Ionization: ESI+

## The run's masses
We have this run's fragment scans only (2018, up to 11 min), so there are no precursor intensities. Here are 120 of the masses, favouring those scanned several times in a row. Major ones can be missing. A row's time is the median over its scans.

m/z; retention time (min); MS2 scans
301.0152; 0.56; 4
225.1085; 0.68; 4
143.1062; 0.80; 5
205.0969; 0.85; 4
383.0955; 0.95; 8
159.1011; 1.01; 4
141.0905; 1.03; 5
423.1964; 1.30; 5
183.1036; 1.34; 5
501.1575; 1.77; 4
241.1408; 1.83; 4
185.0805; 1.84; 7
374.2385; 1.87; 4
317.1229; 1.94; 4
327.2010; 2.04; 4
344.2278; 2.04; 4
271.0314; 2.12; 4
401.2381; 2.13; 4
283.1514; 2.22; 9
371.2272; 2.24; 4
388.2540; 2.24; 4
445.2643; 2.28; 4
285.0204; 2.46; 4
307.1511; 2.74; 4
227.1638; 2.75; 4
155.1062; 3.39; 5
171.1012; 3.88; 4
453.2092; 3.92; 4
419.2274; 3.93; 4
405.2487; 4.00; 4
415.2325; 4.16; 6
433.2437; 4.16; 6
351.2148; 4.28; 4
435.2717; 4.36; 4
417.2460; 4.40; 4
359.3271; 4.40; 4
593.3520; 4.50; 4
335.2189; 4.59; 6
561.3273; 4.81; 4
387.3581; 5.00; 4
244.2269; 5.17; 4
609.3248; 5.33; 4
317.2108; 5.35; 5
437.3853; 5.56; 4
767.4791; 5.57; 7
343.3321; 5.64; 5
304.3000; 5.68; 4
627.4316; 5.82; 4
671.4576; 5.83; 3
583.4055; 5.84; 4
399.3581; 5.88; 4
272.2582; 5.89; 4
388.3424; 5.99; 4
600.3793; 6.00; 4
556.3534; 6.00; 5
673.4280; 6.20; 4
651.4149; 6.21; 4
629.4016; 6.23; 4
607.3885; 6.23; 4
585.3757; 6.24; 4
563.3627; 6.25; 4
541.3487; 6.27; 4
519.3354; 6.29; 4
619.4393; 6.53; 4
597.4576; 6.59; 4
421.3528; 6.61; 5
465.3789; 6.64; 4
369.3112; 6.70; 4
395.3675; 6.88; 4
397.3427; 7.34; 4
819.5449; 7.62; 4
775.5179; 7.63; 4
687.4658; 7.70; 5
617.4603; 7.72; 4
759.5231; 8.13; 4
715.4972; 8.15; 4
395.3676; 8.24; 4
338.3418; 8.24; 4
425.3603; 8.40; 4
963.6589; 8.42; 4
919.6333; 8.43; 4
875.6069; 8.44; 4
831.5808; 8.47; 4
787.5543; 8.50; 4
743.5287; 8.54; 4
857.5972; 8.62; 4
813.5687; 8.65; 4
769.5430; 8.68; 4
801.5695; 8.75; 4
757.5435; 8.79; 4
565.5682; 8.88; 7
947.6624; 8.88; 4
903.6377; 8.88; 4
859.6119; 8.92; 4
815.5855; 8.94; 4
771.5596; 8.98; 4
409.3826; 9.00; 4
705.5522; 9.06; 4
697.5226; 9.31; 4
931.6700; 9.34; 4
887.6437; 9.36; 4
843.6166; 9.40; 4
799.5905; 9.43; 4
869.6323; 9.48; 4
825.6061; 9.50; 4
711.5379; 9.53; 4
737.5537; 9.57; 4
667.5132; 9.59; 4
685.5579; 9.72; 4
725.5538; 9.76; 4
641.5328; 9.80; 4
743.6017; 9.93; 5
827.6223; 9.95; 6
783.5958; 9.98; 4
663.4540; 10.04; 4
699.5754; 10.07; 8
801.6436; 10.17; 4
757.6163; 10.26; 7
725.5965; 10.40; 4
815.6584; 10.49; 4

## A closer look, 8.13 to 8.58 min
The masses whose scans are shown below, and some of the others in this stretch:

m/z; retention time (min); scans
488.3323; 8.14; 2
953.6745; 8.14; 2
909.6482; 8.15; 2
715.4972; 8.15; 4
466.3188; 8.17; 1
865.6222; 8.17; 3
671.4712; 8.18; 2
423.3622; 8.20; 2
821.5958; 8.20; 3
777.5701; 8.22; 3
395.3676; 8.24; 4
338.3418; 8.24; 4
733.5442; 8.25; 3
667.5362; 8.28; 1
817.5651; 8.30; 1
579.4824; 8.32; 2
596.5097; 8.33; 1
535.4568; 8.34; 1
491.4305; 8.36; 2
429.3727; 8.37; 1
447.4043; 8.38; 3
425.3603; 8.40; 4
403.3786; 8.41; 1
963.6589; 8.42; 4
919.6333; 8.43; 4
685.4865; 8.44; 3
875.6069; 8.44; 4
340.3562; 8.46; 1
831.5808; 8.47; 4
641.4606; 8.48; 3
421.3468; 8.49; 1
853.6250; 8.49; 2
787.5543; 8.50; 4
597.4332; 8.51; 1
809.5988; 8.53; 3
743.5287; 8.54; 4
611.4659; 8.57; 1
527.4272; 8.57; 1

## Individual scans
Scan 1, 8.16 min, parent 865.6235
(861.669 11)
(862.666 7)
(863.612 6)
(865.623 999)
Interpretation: Ion formula probably C44H90NaO14+. This ion alone may not settle the call.

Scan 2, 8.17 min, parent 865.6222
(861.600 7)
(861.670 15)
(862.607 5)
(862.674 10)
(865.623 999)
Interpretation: Ion formula probably C44H90NaO14+. This ion alone may not settle the call.

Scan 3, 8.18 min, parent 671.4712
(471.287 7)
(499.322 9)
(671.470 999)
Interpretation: Ion formula probably C37H67O10+. A better scan would help confirm this.

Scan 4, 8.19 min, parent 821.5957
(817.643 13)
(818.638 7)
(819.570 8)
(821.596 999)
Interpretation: Ion formula probably C42H86NaO13+. This ion alone may not settle the call.

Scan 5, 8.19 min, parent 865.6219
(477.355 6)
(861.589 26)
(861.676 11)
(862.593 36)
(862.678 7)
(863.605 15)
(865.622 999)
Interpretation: Ion formula probably C44H90NaO14+. This ion alone may not settle the call.

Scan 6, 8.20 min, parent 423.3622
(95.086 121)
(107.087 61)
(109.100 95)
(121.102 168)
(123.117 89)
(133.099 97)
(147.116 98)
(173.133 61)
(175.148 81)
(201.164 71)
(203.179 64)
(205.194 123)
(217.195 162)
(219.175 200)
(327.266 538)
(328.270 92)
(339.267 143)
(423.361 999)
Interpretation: Ion C30H47O+, likely [M+H]+ of C30H46O; structure open.
Fragment ions:
- m/z 423.361 precursor
- m/z 339.267 C24H35O+ loss of C6H12
- m/z 327.266 C23H35O+ loss of C7H12
- m/z 217.195 C16H25+
- m/z 205.194 C15H25+
- m/z 203.179 C15H23+
- m/z 201.164 C15H21+
- m/z 175.148 C13H19+
- m/z 173.133 C13H17+
- m/z 147.116 C11H15+
- m/z 123.117 C9H15+
- m/z 121.102 C9H13+
- m/z 109.100 C8H13+

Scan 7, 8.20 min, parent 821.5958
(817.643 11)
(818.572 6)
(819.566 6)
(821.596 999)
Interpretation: Ion formula probably C42H86NaO13+. This ion alone may not settle the call.

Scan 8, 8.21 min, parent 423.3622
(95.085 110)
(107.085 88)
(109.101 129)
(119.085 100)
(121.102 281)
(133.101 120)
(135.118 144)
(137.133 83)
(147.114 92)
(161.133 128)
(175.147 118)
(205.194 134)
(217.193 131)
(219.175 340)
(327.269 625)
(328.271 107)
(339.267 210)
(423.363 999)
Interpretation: Ion C30H47O+, likely [M+H]+ of C30H46O; structure open.
Fragment ions:
- m/z 423.363 precursor
- m/z 339.267 C24H35O+ loss of C6H12
- m/z 327.269 C23H35O+ loss of C7H12
- m/z 205.194 C15H25+
- m/z 175.147 C13H19+
- m/z 161.133 C12H17+
- m/z 137.133 C10H17+
- m/z 133.101 C10H13+
- m/z 121.102 C9H13+
- m/z 119.085 C9H11+
- m/z 109.101 C8H13+
- m/z 107.085 C8H11+
- m/z 95.085 C7H11+

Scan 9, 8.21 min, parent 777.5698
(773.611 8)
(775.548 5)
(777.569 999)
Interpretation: Ion formula C40H82NaO12+; adduct and structure open. This ion alone may not settle the call.

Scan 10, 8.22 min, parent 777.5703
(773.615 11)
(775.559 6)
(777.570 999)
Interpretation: Ion formula C40H82NaO12+; adduct and structure open. This ion alone may not settle the call.

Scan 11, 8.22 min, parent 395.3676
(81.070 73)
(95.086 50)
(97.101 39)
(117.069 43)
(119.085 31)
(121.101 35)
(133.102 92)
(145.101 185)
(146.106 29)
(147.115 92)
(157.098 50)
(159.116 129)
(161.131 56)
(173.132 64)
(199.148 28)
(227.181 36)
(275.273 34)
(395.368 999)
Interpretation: Ion formula probably C29H47+. Likely class: Steroids and steroid derivatives.
Fragment ions:
- m/z 395.368 precursor
- m/z 275.273 C20H35+
- m/z 199.148 C15H19+
- m/z 173.132 C13H17+
- m/z 161.131 C12H17+
- m/z 159.116 C12H15+
- m/z 145.101 C11H13+
- m/z 133.102 C10H13+
- m/z 121.101 C9H13+
- m/z 119.085 C9H11+
- m/z 117.069 C9H9+
- m/z 97.101 C7H13+
- m/z 95.086 C7H11+
- m/z 81.070 C6H9+
Chance of each structure:
- 0.19 Ikshusterol, CCC(CCC(C)C1CCC2C3C(O)C=C4CC(O)CCC4(C)C3CCC12C)C(C)C as [M+H-2H2O]+
- 0.04 Stigmast-4-ene-3,6-diol, CCC(CCC(C)C1CCC2C3CC(O)C4=CC(O)CCC4(C)C3CCC12C)C(C)C as [M+H-2H2O]+
- 0.04 CCC(CCC(C)C1CCC2C3C=CC4=CC=CCC4(C)C3CCC12C)C(C)C as [M+H]+
- 0.73 other

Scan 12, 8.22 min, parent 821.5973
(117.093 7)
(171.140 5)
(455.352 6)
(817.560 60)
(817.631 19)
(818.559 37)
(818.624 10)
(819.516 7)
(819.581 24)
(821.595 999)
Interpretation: Ion formula probably C42H86NaO13+. This ion alone may not settle the call.

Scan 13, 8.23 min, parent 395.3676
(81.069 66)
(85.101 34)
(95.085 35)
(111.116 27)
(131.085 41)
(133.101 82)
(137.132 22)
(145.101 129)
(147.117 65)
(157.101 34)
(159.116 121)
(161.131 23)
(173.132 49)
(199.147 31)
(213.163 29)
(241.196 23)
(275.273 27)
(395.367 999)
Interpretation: Ion formula probably C29H47+. Likely class: Steroids and steroid derivatives.
Fragment ions:
- m/z 395.367 precursor
- m/z 275.273 C20H35+
- m/z 213.163 C16H21+
- m/z 199.147 C15H19+
- m/z 173.132 C13H17+
- m/z 161.131 C12H17+
- m/z 159.116 C12H15+
- m/z 157.101 C12H13+
- m/z 147.117 C11H15+
- m/z 145.101 C11H13+
- m/z 137.132 C10H17+
- m/z 133.101 C10H13+
- m/z 131.085 C10H11+
- m/z 111.116 C8H15+
- m/z 95.085 C7H11+
- m/z 85.101 C6H13+
- m/z 81.069 C6H9+
Chance of each structure:
- 0.19 Ikshusterol, CCC(CCC(C)C1CCC2C3C(O)C=C4CC(O)CCC4(C)C3CCC12C)C(C)C as [M+H-2H2O]+
- 0.04 Stigmast-4-ene-3,6-diol, CCC(CCC(C)C1CCC2C3CC(O)C4=CC(O)CCC4(C)C3CCC12C)C(C)C as [M+H-2H2O]+
- 0.04 CCC(CCC(C)C1CCC2C3C=CC4=CC=CCC4(C)C3CCC12C)C(C)C as [M+H]+
- 0.73 other

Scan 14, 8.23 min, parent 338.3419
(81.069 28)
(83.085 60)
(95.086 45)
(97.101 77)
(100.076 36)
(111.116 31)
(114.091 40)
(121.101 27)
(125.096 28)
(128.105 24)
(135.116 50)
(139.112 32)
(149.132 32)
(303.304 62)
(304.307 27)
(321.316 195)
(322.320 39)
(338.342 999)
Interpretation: Ion formula C22H44NO+; adduct and structure open. Likely class: Fatty Acyls.
Fragment ions:
- m/z 338.342 precursor
- m/z 303.304 C22H39+ loss of H2O + NH3
- m/z 149.132 C11H17+
- m/z 139.112 C9H15O+
- m/z 135.116 C10H15+
- m/z 125.096 C8H13O+
- m/z 121.101 C9H13+
- m/z 114.091 C6H12NO+
- m/z 111.116 C8H15+
- m/z 100.076 C5H10NO+
- m/z 97.101 C7H13+
- m/z 95.086 C7H11+
- m/z 83.085 C6H11+
- m/z 81.069 C6H9+

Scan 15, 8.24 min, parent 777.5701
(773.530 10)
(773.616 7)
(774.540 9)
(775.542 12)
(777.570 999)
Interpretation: Ion formula probably C40H82NaO12+. This ion alone may not settle the call.

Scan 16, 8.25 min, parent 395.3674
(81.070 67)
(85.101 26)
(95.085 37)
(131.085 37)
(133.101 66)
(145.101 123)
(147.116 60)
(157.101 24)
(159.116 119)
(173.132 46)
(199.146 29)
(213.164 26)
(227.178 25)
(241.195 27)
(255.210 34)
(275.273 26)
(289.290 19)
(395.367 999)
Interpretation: Ion formula probably C29H47+. Likely class: Steroids and steroid derivatives.
Fragment ions:
- m/z 395.367 precursor
- m/z 275.273 C20H35+
- m/z 255.210 C19H27+
- m/z 241.195 C18H25+
- m/z 199.146 C15H19+
- m/z 173.132 C13H17+
- m/z 159.116 C12H15+
- m/z 157.101 C12H13+
- m/z 147.116 C11H15+
- m/z 145.101 C11H13+
- m/z 133.101 C10H13+
- m/z 131.085 C10H11+
- m/z 95.085 C7H11+
- m/z 85.101 C6H13+
- m/z 81.070 C6H9+
Chance of each structure:
- 0.19 Ikshusterol, CCC(CCC(C)C1CCC2C3C(O)C=C4CC(O)CCC4(C)C3CCC12C)C(C)C as [M+H-2H2O]+
- 0.04 Stigmast-4-ene-3,6-diol, CCC(CCC(C)C1CCC2C3CC(O)C4=CC(O)CCC4(C)C3CCC12C)C(C)C as [M+H-2H2O]+
- 0.04 CCC(CCC(C)C1CCC2C3C=CC4=CC=CCC4(C)C3CCC12C)C(C)C as [M+H]+
- 0.73 other

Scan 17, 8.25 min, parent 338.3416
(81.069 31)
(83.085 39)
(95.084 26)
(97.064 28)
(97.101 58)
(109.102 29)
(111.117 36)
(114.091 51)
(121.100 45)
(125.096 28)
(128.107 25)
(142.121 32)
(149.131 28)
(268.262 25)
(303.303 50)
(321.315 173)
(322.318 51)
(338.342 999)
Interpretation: Likely the lipid FA 22:1 amide (C22H43NO, [M+H]+).
Fragment ions:
- m/z 338.342 precursor
- m/z 321.315 C22H41O+ loss of NH3
- m/z 303.303 C22H39+ loss of H2O + NH3
- m/z 268.262 C17H34NO+ loss of C5H10
- m/z 142.121 C8H16NO+
- m/z 128.107 C7H14NO+
- m/z 125.096 C8H13O+
- m/z 121.100 C9H13+
- m/z 114.091 C6H12NO+
- m/z 111.117 C8H15+
- m/z 97.101 C7H13+
- m/z 97.064 C6H9O+
- m/z 83.085 C6H11+

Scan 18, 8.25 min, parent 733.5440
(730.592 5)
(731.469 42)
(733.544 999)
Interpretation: Ion formula probably C38H78NaO11+. This ion alone may not settle the call.

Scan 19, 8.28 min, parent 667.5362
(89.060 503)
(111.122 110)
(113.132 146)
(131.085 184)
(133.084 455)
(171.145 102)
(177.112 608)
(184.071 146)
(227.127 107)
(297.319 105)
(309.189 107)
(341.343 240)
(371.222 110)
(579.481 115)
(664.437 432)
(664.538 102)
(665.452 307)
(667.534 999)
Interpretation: Ion C36H75O10+, likely [M+H]+ of C36H74O10; structure open.

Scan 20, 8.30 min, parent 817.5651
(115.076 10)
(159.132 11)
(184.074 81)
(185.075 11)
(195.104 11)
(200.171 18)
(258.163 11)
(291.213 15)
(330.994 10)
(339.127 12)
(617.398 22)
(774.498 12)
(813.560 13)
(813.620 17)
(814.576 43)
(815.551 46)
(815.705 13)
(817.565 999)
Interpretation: No annotation.

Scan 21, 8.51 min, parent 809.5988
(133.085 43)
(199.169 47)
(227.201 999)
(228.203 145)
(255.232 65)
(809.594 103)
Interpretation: Ion formula probably C42H86N2O10P+. This ion alone may not settle the call.
Fragment ions:
- m/z 809.594 precursor
- m/z 255.232 C16H31O2+
- m/z 227.201 C14H27O2+
- m/z 199.169 C12H23O2+

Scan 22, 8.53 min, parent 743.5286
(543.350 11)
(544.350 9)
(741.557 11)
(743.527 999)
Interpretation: Ion formula probably C41H75O11+.

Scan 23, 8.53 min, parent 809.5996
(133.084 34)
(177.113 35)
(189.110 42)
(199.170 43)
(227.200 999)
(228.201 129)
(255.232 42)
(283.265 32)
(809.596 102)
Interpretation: A weak lead: PS 36:0, C42H82NO10P, [M+NH4]+. This ion alone may not settle the call.
Fragment ions:
- m/z 809.596 precursor
- m/z 255.232 C16H31O2+
- m/z 227.200 C14H27O2+
- m/z 189.110 C9H17O4+

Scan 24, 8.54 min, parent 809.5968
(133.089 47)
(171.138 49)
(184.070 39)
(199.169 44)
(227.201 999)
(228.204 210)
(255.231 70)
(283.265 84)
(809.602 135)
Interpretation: A weak lead: PS 36:0, C42H82NO10P, [M+NH4]+. This ion alone may not settle the call.
Fragment ions:
- m/z 809.602 precursor
- m/z 255.231 C16H31O2+
- m/z 227.201 C14H27O2+
- m/z 199.169 C12H23O2+
- m/z 171.138 C10H19O2+

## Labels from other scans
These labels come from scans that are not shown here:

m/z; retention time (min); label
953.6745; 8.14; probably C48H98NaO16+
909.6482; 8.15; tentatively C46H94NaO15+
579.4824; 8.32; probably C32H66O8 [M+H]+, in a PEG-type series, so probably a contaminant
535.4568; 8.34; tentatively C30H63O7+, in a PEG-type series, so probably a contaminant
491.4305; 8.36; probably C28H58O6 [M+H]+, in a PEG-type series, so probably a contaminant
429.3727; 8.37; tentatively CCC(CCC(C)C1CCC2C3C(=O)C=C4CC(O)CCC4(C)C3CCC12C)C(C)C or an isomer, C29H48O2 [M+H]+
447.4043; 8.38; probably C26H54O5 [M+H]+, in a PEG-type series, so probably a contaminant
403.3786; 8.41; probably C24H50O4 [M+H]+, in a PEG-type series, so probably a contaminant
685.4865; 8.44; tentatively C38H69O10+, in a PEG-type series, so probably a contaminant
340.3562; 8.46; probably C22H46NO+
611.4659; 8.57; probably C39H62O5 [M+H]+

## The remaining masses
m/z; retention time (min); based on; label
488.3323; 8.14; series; probably an ethoxylated polymer, in a series with steps of C2H4O
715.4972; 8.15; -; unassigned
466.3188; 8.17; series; probably an ethoxylated polymer, in a series with steps of C2H4O
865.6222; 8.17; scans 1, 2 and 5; tentatively C44H90NaO14+
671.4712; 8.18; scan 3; tentatively C37H67O10+
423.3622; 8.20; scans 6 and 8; probably C30H46O [M+H]+
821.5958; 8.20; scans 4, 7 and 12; tentatively C42H86NaO13+
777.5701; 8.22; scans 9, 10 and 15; probably C40H82NaO12+
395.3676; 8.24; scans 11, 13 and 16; tentatively C29H47+
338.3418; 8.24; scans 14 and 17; likely FA 22:1 amide, C22H43NO [M+H]+, usually a lab contaminant
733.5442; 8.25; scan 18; tentatively C38H78NaO11+
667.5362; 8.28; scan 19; probably C36H74O10 [M+H]+
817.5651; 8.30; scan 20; unassigned
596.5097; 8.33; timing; probably [M+NH4]+ of the molecule that gives 579.4824 (C32H66O8), in a PEG-type series, so probably a contaminant
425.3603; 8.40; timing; probably [M+Na]+ of the molecule that gives 403.3786 (C24H50O4), in a PEG-type series, so probably a contaminant
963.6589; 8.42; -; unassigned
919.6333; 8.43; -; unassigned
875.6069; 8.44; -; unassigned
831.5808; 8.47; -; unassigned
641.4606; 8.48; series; probably an ethoxylated polymer, in a series with steps of C2H4O
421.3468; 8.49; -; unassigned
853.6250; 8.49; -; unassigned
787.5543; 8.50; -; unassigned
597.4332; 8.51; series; probably an ethoxylated polymer, in a series with steps of C2H4O
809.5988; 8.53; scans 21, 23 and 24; tentatively PS 36:0, C42H82NO10P [M+NH4]+
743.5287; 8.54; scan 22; tentatively C41H75O11+
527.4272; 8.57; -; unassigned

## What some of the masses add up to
- At 8.32 min, 2 masses probably come from one molecule, C32H66O8, in a PEG-type series, so probably a contaminant: 579.4824 [M+H]+ and 596.5097 [M+NH4]+.
- At 8.41 min, 2 masses probably come from one molecule, C24H50O4, in a PEG-type series, so probably a contaminant: 403.3786 [M+H]+ and 425.3603 [M+Na]+.